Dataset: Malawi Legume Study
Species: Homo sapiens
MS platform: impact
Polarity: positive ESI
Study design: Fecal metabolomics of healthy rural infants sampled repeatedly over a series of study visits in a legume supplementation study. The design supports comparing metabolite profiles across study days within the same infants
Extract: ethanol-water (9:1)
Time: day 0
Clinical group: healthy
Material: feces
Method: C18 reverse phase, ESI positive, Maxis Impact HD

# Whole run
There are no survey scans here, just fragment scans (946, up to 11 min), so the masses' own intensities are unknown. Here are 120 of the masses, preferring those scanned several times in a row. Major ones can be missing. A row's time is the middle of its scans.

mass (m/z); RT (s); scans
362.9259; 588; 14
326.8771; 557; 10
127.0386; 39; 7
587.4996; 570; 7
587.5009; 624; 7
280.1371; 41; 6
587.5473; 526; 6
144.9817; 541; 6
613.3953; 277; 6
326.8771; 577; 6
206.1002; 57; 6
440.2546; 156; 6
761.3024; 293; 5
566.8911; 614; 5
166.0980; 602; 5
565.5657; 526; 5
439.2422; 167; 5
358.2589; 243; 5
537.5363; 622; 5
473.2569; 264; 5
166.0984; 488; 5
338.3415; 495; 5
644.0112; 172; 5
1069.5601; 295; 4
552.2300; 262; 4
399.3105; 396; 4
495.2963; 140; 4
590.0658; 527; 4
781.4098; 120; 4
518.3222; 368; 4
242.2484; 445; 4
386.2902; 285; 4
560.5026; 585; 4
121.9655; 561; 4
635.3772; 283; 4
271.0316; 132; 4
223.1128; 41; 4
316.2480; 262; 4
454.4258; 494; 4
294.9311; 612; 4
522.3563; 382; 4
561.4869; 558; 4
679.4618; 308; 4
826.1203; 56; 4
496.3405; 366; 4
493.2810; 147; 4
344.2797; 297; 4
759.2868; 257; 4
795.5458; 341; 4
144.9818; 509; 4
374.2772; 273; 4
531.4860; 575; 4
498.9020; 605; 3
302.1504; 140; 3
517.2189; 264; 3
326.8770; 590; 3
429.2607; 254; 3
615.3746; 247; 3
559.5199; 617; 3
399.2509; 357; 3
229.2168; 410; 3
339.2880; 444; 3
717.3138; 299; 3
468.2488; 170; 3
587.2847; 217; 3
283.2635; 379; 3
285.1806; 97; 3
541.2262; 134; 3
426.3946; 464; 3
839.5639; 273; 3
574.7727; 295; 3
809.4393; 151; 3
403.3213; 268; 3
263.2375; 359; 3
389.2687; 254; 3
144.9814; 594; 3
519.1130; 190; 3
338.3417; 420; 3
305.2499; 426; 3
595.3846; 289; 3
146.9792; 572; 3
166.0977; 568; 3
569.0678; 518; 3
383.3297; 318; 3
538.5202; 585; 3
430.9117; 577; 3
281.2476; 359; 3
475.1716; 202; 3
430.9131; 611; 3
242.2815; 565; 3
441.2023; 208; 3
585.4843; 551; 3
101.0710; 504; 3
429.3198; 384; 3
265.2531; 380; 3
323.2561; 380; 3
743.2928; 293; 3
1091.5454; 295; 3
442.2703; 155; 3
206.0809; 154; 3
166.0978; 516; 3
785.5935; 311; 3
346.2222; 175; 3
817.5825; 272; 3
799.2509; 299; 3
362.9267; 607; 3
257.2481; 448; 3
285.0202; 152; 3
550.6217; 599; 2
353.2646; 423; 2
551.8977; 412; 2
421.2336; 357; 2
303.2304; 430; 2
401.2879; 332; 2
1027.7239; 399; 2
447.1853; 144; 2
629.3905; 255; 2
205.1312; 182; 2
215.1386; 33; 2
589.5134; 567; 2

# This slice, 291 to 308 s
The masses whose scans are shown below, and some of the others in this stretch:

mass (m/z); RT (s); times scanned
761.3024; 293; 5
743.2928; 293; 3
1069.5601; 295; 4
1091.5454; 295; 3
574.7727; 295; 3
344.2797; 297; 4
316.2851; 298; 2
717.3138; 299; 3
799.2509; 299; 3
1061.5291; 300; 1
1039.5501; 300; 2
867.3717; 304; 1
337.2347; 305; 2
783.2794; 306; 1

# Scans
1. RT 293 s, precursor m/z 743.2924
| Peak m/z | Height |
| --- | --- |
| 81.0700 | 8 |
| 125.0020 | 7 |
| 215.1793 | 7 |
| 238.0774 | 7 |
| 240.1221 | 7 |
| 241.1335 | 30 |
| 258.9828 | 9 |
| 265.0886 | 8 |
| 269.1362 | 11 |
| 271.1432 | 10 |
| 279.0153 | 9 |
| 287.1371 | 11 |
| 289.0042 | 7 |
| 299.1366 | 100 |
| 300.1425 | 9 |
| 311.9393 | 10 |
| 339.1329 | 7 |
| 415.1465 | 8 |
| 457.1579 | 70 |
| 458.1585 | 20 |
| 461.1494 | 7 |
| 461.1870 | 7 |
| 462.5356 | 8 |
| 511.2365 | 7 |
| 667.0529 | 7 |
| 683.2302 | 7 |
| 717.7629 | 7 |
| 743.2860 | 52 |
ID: Best ion formula, uncertain: C39H43N4O11+. A better scan would help confirm this.
Peak formulas, by exact mass: 743.2860 = C39H43N4O11+ (precursor) | 683.2302 = C36H35N4O10+ | 339.1329 = C19H19N2O4+ | 289.0042 = C7H5N4O9+ | 271.1432 = C16H19N2O2+ | 269.1362 = C9H21N2O7+ | 241.1335 = C15H17N2O+ | 240.1221 = C12H18NO4+ | 215.1793 = C16H23+ | 81.0700 = C6H9+

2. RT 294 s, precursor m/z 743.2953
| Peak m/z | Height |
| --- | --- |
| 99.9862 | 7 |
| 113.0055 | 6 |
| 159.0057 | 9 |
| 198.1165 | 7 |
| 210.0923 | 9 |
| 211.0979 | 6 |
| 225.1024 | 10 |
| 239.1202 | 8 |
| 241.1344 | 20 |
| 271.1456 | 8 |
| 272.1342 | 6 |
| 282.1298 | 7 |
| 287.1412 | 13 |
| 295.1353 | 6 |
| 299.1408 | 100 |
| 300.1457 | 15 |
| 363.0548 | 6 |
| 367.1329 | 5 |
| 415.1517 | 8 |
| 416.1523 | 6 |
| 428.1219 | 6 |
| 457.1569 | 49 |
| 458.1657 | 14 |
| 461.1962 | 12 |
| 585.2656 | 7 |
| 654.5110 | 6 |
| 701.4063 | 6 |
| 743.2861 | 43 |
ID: Best ion formula, uncertain: C39H43N4O11+. A better scan would help confirm this.
Peak formulas, by exact mass: 743.2861 = C39H43N4O11+ (precursor) | 458.1657 = C20H28NO11+ | 272.1342 = C9H22NO8+ | 271.1456 = C16H19N2O2+ | 241.1344 = C15H17N2O+ | 225.1024 = C14H13N2O+ | 210.0923 = C14H12NO+

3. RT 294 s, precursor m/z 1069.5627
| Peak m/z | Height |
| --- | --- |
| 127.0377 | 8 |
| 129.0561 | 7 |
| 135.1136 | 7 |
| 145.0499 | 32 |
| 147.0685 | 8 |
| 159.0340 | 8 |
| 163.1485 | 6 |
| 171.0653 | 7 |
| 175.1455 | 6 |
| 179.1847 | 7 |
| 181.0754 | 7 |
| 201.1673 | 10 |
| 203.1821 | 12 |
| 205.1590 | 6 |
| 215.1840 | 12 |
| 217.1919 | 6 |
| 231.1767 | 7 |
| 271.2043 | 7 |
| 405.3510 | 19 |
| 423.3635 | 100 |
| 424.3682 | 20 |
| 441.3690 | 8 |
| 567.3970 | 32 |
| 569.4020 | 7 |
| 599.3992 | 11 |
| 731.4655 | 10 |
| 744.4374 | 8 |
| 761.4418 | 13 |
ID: [M+H]+ of C54H84O21; probably Soyasaponin bg, CC1=C(O)C(=O)CC(OC2CC(C)(C)CC3C4=CCC5C6(C)CCC(OC7OC(C(=O)O)C(O)C(O)C7OC7OC(CO)C(O)C(O)C7OC7OC(C)C(O)C(O)C7O)C(C)(CO)C6CCC5(C)C4(C)CCC23C)O1 or a near isomer. A better scan would help confirm this.
Peak formulas, by exact mass: 761.4418 = C42H65O12+ | 423.3635 = C30H47O+ | 405.3510 = C30H45+ | 271.2043 = C19H27O+ | 205.1590 = C14H21O+ | 171.0653 = C8H11O4+ | 163.1485 = C12H19+ | 145.0499 = C6H9O4+

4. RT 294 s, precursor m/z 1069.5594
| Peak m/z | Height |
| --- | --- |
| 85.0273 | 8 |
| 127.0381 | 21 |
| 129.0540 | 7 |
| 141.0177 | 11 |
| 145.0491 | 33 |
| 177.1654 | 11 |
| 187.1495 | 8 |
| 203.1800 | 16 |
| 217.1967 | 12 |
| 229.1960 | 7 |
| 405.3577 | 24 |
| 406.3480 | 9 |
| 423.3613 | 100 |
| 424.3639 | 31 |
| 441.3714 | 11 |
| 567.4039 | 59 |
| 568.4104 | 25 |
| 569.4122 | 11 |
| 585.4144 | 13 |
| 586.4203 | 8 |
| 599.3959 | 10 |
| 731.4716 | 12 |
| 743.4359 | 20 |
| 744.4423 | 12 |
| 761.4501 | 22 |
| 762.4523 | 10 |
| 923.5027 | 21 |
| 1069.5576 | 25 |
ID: Tentatively Soyasaponin bg, CC1=C(O)C(=O)CC(OC2CC(C)(C)CC3C4=CCC5C6(C)CCC(OC7OC(C(=O)O)C(O)C(O)C7OC7OC(CO)C(O)C(O)C7OC7OC(C)C(O)C(O)C7O)C(C)(CO)C6CCC5(C)C4(C)CCC23C)O1 or a related isomer (C54H84O21, [M+H]+).
Peak formulas, by exact mass: 1069.5576 = C54H85O21+ (precursor) | 923.5027 = C48H75O17+ | 743.4359 = C42H63O11+ | 731.4716 = C42H67O10+ | 441.3714 = C30H49O2+ | 423.3613 = C30H47O+ | 405.3577 = C23H49O5+ | 229.1960 = C17H25+ | 217.1967 = C16H25+ | 203.1800 = C15H23+ | 187.1495 = C14H19+ | 145.0491 = C6H9O4+ | 141.0177 = C6H5O4+ | 129.0540 = C6H9O3+ | 127.0381 = C6H7O3+ | 85.0273 = C4H5O2+

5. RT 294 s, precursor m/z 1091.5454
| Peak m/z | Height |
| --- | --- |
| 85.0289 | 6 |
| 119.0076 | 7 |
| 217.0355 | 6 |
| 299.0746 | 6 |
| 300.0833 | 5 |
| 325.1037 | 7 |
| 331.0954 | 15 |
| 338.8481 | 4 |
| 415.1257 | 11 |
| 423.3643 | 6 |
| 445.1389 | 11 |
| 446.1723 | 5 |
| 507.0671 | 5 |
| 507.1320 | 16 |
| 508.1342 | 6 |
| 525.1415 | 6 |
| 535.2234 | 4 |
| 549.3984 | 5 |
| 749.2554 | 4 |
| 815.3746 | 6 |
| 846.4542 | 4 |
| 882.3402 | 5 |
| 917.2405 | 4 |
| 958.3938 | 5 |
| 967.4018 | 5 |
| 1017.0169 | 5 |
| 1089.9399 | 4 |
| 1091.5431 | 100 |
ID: Appears at about the same time as scan 3, and the two masses fit one molecule, C54H84O21, as [M+H]+ there and [M+Na]+ here. [M+Na]+ of C54H84O21; probably Soyasaponin bg, CC1=C(O)C(=O)CC(OC2CC(C)(C)CC3C4=CCC5C6(C)CCC(OC7OC(C(=O)O)C(O)C(O)C7OC7OC(CO)C(O)C(O)C7OC7OC(C)C(O)C(O)C7O)C(C)(CO)C6CCC5(C)C4(C)CCC23C)O1 or a near isomer.
Peak formulas, by exact mass: 1091.5431 = C54H84NaO21+ (precursor) | 815.3746 = C39H59O18+ | 749.2554 = C32H45O20+ | 423.3643 = C30H47O+ | 415.1257 = C18H23O11+ | 217.0355 = C8H9O7+ | 85.0289 = C4H5O2+

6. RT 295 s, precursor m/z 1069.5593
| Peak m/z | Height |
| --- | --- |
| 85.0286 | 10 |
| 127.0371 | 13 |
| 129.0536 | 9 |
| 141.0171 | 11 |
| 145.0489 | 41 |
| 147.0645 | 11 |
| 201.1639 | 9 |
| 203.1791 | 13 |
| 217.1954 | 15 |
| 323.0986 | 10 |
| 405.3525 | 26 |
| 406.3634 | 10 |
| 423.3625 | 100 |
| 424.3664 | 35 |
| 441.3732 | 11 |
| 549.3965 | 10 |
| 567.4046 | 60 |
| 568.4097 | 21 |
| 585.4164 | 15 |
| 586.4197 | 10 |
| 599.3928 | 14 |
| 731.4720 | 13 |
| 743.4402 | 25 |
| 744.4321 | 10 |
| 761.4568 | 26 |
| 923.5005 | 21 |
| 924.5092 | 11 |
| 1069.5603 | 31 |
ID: Tentatively Soyasaponin bg, CC1=C(O)C(=O)CC(OC2CC(C)(C)CC3C4=CCC5C6(C)CCC(OC7OC(C(=O)O)C(O)C(O)C7OC7OC(CO)C(O)C(O)C7OC7OC(C)C(O)C(O)C7O)C(C)(CO)C6CCC5(C)C4(C)CCC23C)O1 or a related isomer (C54H84O21, [M+H]+).
Peak formulas, by exact mass: 1069.5603 = C54H85O21+ (precursor) | 923.5005 = C48H75O17+ | 761.4568 = C35H69O17+ | 731.4720 = C42H67O10+ | 599.3928 = C36H55O7+ | 441.3732 = C30H49O2+ | 423.3625 = C30H47O+ | 405.3525 = C30H45+ | 323.0986 = C12H19O10+ | 217.1954 = C16H25+ | 203.1791 = C15H23+ | 201.1639 = C15H21+ | 147.0645 = C6H11O4+ | 145.0489 = C6H9O4+ | 141.0171 = C6H5O4+ | 129.0536 = C6H9O3+ | 85.0286 = C4H5O2+

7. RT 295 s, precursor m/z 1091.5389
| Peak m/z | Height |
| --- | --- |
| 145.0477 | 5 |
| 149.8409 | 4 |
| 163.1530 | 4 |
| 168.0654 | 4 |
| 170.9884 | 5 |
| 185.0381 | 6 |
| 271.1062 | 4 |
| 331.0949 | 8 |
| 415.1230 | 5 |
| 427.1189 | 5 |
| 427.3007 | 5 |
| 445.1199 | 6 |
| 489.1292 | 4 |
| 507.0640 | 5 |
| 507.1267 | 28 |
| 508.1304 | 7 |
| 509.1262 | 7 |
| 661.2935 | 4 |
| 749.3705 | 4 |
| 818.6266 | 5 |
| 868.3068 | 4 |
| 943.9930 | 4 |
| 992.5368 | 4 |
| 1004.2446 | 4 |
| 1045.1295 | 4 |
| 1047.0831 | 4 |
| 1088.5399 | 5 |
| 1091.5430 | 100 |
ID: Comes out with scan 3, and together they fit one molecule, C54H84O21, as [M+H]+ there and [M+Na]+ here. [M+Na]+ of C54H84O21; probably Soyasaponin bg, CC1=C(O)C(=O)CC(OC2CC(C)(C)CC3C4=CCC5C6(C)CCC(OC7OC(C(=O)O)C(O)C(O)C7OC7OC(CO)C(O)C(O)C7OC7OC(C)C(O)C(O)C7O)C(C)(CO)C6CCC5(C)C4(C)CCC23C)O1 or a near isomer.
Peak formulas, by exact mass: 1091.5430 = C54H84NaO21+ (precursor) | 145.0477 = C4H10NaO4+

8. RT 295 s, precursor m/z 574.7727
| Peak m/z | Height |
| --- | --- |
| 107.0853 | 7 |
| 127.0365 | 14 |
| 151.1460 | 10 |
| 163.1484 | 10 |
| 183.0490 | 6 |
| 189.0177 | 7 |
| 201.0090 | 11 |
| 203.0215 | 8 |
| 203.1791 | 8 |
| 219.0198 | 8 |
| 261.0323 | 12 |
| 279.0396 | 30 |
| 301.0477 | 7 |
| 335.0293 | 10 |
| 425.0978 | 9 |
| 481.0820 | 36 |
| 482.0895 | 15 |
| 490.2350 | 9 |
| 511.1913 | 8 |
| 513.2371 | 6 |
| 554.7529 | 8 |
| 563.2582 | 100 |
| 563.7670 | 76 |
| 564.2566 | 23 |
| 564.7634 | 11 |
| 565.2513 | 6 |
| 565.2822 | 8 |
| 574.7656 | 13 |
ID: By mass alone: 163.1484 C12H19+, 107.0853 C8H11+.

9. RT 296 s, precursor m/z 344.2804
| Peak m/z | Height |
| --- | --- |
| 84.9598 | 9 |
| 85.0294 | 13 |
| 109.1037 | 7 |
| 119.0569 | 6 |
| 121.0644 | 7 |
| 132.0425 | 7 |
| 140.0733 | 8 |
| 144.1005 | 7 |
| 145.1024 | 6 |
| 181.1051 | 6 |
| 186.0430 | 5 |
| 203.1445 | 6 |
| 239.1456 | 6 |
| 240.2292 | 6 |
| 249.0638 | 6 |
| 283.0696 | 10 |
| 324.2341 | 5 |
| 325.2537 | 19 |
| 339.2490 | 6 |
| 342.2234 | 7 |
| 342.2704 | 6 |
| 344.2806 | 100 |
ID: The ion is C19H38NO4+. A better scan would help confirm this.

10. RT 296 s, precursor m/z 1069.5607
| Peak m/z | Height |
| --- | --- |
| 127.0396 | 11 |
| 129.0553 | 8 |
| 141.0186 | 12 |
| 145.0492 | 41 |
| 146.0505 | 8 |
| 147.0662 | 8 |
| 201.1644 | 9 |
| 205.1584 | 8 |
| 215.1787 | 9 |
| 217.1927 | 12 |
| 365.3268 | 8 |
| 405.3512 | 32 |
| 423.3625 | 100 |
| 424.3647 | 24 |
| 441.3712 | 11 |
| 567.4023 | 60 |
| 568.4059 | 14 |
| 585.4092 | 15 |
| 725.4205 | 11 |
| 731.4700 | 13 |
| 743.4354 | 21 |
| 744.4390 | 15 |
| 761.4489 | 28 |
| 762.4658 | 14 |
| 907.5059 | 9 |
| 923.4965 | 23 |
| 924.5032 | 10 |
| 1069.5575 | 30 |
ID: Tentatively Soyasaponin bg, CC1=C(O)C(=O)CC(OC2CC(C)(C)CC3C4=CCC5C6(C)CCC(OC7OC(C(=O)O)C(O)C(O)C7OC7OC(CO)C(O)C(O)C7OC7OC(C)C(O)C(O)C7O)C(C)(CO)C6CCC5(C)C4(C)CCC23C)O1 or a related isomer (C54H84O21, [M+H]+).
Peak formulas, by exact mass: 1069.5575 = C54H85O21+ (precursor) | 923.4965 = C48H75O17+ | 907.5059 = C48H75O16+ | 743.4354 = C42H63O11+ | 731.4700 = C42H67O10+ | 441.3712 = C30H49O2+ | 423.3625 = C30H47O+ | 405.3512 = C30H45+ | 215.1787 = C16H23+ | 205.1584 = C14H21O+ | 201.1644 = C15H21+ | 147.0662 = C6H11O4+ | 145.0492 = C6H9O4+ | 141.0186 = C6H5O4+ | 129.0553 = C6H9O3+ | 127.0396 = C6H7O3+

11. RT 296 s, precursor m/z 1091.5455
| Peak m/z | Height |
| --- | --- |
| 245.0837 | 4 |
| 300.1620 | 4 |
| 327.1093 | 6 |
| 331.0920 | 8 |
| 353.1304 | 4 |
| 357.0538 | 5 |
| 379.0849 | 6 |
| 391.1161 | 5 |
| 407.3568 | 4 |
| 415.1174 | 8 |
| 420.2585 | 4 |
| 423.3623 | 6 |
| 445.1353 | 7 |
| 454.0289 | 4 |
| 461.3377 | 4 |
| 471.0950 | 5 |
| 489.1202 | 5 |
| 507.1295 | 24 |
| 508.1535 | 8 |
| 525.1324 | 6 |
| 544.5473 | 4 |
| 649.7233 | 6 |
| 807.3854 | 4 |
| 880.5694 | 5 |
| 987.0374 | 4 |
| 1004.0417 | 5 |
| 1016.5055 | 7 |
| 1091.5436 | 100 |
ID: Comes out with scan 3, and the two masses fit one molecule, C54H84O21, as [M+H]+ there and [M+Na]+ here. Tentatively Soyasaponin bg, CC1=C(O)C(=O)CC(OC2CC(C)(C)CC3C4=CCC5C6(C)CCC(OC7OC(C(=O)O)C(O)C(O)C7OC7OC(CO)C(O)C(O)C7OC7OC(C)C(O)C(O)C7O)C(C)(CO)C6CCC5(C)C4(C)CCC23C)O1 or a related isomer (C54H84O21, [M+Na]+).
Peak formulas, by exact mass: 1091.5436 = C54H84NaO21+ (precursor) | 461.3377 = C30H46NaO2+ | 331.0920 = C19H16NaO4+ | 327.1093 = C15H19O8+

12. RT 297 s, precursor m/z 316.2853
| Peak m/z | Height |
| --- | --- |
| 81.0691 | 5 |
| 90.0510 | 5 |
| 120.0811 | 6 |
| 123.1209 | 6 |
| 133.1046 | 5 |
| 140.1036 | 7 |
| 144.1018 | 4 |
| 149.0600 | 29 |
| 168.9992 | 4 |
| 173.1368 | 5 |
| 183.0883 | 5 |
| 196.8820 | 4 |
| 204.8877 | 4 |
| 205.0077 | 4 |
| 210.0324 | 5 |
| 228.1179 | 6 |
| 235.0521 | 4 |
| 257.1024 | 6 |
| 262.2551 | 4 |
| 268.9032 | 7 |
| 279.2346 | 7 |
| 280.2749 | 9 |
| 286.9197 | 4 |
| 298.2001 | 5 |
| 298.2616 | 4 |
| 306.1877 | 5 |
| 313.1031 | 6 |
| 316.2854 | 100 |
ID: Best ion formula, uncertain: C18H38NO3+.

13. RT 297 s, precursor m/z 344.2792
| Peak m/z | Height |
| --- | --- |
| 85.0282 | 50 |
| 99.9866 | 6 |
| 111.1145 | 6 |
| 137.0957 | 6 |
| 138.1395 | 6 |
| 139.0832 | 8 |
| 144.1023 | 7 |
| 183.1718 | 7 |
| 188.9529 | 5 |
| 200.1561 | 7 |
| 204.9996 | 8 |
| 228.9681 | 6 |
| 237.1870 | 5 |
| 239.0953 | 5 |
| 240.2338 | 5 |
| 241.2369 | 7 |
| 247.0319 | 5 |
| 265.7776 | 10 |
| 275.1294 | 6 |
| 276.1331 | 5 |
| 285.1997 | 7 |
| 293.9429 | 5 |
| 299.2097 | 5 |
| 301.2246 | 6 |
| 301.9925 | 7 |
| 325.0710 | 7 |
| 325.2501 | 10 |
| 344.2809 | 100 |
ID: Best ion formula, uncertain: C19H38NO4+.

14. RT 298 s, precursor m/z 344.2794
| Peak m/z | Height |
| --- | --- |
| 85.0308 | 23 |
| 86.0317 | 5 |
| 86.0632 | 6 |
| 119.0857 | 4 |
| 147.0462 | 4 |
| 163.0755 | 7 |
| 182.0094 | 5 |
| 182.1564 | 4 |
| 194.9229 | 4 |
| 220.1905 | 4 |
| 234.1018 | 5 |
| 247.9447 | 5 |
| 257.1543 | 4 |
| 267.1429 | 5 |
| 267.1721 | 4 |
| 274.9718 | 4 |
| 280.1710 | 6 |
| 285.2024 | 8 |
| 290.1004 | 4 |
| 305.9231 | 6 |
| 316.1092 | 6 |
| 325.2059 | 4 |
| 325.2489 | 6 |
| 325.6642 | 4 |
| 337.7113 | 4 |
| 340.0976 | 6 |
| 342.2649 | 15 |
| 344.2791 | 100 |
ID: The ion is C19H38NO4+. A better scan would help confirm this.

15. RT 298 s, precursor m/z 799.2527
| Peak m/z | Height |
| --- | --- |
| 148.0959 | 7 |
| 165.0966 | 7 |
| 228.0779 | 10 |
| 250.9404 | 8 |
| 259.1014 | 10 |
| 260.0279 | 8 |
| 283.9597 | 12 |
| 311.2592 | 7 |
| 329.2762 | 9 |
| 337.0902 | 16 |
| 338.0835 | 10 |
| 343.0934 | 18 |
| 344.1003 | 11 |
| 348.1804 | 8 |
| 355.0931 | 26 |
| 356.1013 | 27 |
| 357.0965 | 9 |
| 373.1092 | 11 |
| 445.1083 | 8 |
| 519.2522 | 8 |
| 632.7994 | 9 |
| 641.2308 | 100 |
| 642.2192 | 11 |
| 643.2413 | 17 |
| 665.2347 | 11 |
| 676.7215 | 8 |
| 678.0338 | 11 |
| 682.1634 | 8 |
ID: By mass alone: 148.0959 C6H14NO3+.

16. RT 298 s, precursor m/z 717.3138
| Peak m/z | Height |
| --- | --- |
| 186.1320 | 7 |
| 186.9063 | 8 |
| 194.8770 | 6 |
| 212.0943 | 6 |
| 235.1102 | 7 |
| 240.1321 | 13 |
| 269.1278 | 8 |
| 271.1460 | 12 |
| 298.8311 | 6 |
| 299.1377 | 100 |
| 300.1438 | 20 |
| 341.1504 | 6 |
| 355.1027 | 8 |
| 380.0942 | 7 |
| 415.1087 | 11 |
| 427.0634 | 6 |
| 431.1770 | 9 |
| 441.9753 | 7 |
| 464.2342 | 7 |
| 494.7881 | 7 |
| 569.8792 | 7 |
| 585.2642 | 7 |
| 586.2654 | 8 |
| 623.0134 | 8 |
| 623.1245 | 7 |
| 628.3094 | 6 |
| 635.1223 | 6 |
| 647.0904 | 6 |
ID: Best ion formula, uncertain: C38H45N4O10+.
Ranked candidates for C38H44N4O10 [M+H]+: C=CC1=C(C)C(=Cc2[nH]c(Cc3[nH]c(C=C4NC(=O)C(C)=C4C=C)c(C)c3CCC(=O)O)c(CCC(=O)OC3OCC(O)C(O)C3O)c2C)NC1=O (0.38) | something else (0.62)
Peak formulas, by exact mass: 586.2654 = C31H40NO10+ | 427.0634 = C21H15O10+ | 415.1087 = C15H19N4O10+ | 341.1504 = C19H21N2O4+ | 299.1377 = C17H19N2O3+ | 271.1460 = C16H19N2O2+ | 269.1278 = C16H17N2O2+

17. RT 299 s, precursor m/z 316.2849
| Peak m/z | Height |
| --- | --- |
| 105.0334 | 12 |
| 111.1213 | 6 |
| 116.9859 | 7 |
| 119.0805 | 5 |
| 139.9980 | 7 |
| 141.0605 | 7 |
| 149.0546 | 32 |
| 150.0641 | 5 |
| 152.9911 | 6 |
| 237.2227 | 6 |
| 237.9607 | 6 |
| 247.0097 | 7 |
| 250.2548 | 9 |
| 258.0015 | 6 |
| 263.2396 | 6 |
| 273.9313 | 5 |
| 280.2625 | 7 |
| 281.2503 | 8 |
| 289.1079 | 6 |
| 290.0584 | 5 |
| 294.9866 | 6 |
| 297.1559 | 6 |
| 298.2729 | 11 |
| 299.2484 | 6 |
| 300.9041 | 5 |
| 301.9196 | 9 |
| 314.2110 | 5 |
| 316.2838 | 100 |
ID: Best ion formula, uncertain: C18H38NO3+.

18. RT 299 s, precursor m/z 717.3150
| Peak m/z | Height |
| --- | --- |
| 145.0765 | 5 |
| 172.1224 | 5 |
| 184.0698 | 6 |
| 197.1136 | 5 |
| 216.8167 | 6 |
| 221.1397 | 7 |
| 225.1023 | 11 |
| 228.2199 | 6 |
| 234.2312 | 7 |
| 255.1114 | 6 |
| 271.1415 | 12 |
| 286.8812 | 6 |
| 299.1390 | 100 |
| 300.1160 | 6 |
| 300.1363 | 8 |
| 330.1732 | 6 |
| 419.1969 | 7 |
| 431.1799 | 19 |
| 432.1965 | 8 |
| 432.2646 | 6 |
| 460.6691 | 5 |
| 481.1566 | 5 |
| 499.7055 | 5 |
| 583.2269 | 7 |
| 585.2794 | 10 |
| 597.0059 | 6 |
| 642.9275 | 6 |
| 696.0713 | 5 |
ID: Best ion formula, uncertain: C38H45N4O10+. A better scan would help confirm this.
Ranked candidates for C38H44N4O10 [M+H]+: C=CC1=C(C)C(=Cc2[nH]c(Cc3[nH]c(C=C4NC(=O)C(C)=C4C=C)c(C)c3CCC(=O)O)c(CCC(=O)OC3OCC(O)C(O)C3O)c2C)NC1=O (0.25) | something else (0.75)
Peak formulas, by exact mass: 585.2794 = C31H41N2O9+ | 481.1566 = C20H25N4O10+ | 432.2646 = C27H34N3O2+ | 419.1969 = C25H27N2O4+ | 299.1390 = C17H19N2O3+ | 255.1114 = C15H15N2O2+ | 225.1023 = C14H13N2O+ | 197.1136 = C6H17N2O5+ | 145.0765 = C9H9N2+

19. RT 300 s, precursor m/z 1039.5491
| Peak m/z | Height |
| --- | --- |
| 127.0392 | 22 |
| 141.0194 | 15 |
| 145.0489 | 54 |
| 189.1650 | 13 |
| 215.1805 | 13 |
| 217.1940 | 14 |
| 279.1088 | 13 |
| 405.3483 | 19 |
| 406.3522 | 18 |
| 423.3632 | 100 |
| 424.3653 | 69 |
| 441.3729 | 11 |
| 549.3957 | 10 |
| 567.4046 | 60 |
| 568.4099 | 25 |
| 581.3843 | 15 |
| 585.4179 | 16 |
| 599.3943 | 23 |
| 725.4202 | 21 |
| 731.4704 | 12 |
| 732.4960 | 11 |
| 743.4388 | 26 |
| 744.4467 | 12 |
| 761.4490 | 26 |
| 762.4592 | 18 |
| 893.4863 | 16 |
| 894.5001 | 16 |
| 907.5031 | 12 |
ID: [M+H]+ of C53H82O20; probably 3-Rha(1-2)Ara(1-2)GluA-22-DDMP Soyasaponenol B (NMR), CC1=C(O)C(=O)CC(OC2CC(C)(C)CC3C4=CCC5C6(C)CCC(OC7OC(C(=O)O)C(O)C(O)C7OC7OCC(O)C(O)C7OC7OC(C)C(O)C(O)C7O)C(C)(CO)C6CCC5(C)C4(C)CCC23C)O1 or a near isomer.
Peak formulas, by exact mass: 907.5031 = C48H75O16+ | 893.4863 = C47H73O16+ | 731.4704 = C42H67O10+ | 725.4202 = C31H65O18+ | 599.3943 = C36H55O7+ | 581.3843 = C36H53O6+ | 441.3729 = C30H49O2+ | 423.3632 = C30H47O+ | 279.1088 = C11H19O8+ | 217.1940 = C16H25+ | 215.1805 = C16H23+ | 189.1650 = C14H21+ | 145.0489 = C6H9O4+ | 141.0194 = C6H5O4+ | 127.0392 = C6H7O3+

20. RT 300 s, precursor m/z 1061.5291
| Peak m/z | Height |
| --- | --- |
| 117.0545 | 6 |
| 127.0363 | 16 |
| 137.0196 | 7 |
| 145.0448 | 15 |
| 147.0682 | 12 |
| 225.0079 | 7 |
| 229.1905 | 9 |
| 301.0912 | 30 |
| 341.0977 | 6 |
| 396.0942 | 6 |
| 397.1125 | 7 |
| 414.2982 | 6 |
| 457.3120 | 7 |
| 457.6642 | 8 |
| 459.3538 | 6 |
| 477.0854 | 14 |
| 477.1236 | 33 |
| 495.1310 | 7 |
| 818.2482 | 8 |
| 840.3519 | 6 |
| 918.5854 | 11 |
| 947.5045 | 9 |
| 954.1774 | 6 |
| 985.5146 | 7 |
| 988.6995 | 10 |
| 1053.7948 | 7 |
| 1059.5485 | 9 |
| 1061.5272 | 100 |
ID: Comes out with scan 19, and together they fit one molecule, C53H82O20, as [M+H]+ there and [M+Na]+ here. That would make the ion C53H82NaO20+.
Ranked candidates for C53H82O20 [M+Na]+: 3-Rha(1-2)Ara(1-2)GluA-22-DDMP Soyasaponenol B (NMR), CC1=C(O)C(=O)CC(OC2CC(C)(C)CC3C4=CCC5C6(C)CCC(OC7OC(C(=O)O)C(O)C(O)C7OC7OCC(O)C(O)C7OC7OC(C)C(O)C(O)C7O)C(C)(CO)C6CCC5(C)C4(C)CCC23C)O1 (0.18) | Cc1c(CCC(C)COC2OC(CO)C(O)C(O)C2O)ccc2c1C1(C)CCC3C(CC=C4CC(OC5OC(CO)C(OC6OC(C)C(O)C(O)C6O)C(O)C5OC5OC(C)C(O)C(O)C5O)CCC43C)C1C2 (0.04) | something else (0.78)
Peak formulas, by exact mass: 1061.5272 = C53H82NaO20+ (precursor) | 127.0363 = C4H8NaO3+ | 117.0545 = C5H9O3+

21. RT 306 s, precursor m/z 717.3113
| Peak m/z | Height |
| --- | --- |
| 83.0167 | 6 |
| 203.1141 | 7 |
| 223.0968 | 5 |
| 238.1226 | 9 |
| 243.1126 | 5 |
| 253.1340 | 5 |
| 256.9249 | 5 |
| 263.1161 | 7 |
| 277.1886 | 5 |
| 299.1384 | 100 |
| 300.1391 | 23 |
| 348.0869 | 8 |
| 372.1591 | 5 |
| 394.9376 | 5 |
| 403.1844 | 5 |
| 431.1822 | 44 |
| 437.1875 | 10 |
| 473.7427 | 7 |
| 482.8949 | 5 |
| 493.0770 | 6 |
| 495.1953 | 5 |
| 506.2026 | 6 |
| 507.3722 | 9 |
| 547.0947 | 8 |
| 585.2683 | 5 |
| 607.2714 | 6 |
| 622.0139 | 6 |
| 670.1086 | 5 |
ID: Best ion formula, uncertain: C38H45N4O10+. A better scan would help confirm this.
Ranked candidates for C38H44N4O10 [M+H]+: C=CC1=C(C)C(=Cc2[nH]c(Cc3[nH]c(C=C4NC(=O)C(C)=C4C=C)c(C)c3CCC(=O)O)c(CCC(=O)OC3OCC(O)C(O)C3O)c2C)NC1=O (0.25) | something else (0.75)
Peak formulas, by exact mass: 506.2026 = C25H32NO10+ | 348.0869 = C20H14NO5+ | 299.1384 = C17H19N2O3+ | 253.1340 = C16H17N2O+ | 243.1126 = C14H15N2O2+ | 238.1226 = C16H16NO+ | 203.1141 = C7H15N4O3+

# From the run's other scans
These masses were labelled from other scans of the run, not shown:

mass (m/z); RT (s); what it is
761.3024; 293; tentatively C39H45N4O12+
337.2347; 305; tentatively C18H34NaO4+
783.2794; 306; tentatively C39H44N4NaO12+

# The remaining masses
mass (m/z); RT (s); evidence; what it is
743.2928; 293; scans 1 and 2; tentatively C39H43N4O11+
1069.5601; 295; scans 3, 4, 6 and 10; likely Soyasaponin bg or an isomer, C54H84O21 [M+H]+
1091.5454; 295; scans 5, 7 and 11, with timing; probably [M+Na]+ of the molecule that gives 1069.5601 (likely Soyasaponin bg or an isomer)
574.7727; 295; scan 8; unassigned
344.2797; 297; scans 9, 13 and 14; probably C19H38NO4+
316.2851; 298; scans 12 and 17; tentatively C18H38NO3+
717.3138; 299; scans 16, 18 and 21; tentatively C38H45N4O10+
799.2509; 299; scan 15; unassigned
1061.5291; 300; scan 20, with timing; probably [M+Na]+ of the molecule that gives 1039.5501 (C53H82O20)
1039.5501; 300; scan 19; likely 3-Rha(1-2)Ara(1-2)GluA-22-DDMP Soyasaponenol B (NMR) or an isomer, C53H82O20 [M+H]+
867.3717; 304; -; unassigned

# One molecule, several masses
- At 295 s, 2 masses probably come from one molecule, likely Soyasaponin bg or an isomer (C54H84O21): 1069.5601 [M+H]+ and 1091.5454 [M+Na]+.
- At 300 s, 2 masses probably come from one molecule, likely 3-Rha(1-2)Ara(1-2)GluA-22-DDMP Soyasaponenol B (NMR) or an isomer (C53H82O20): 1039.5501 [M+H]+ and 1061.5291 [M+Na]+.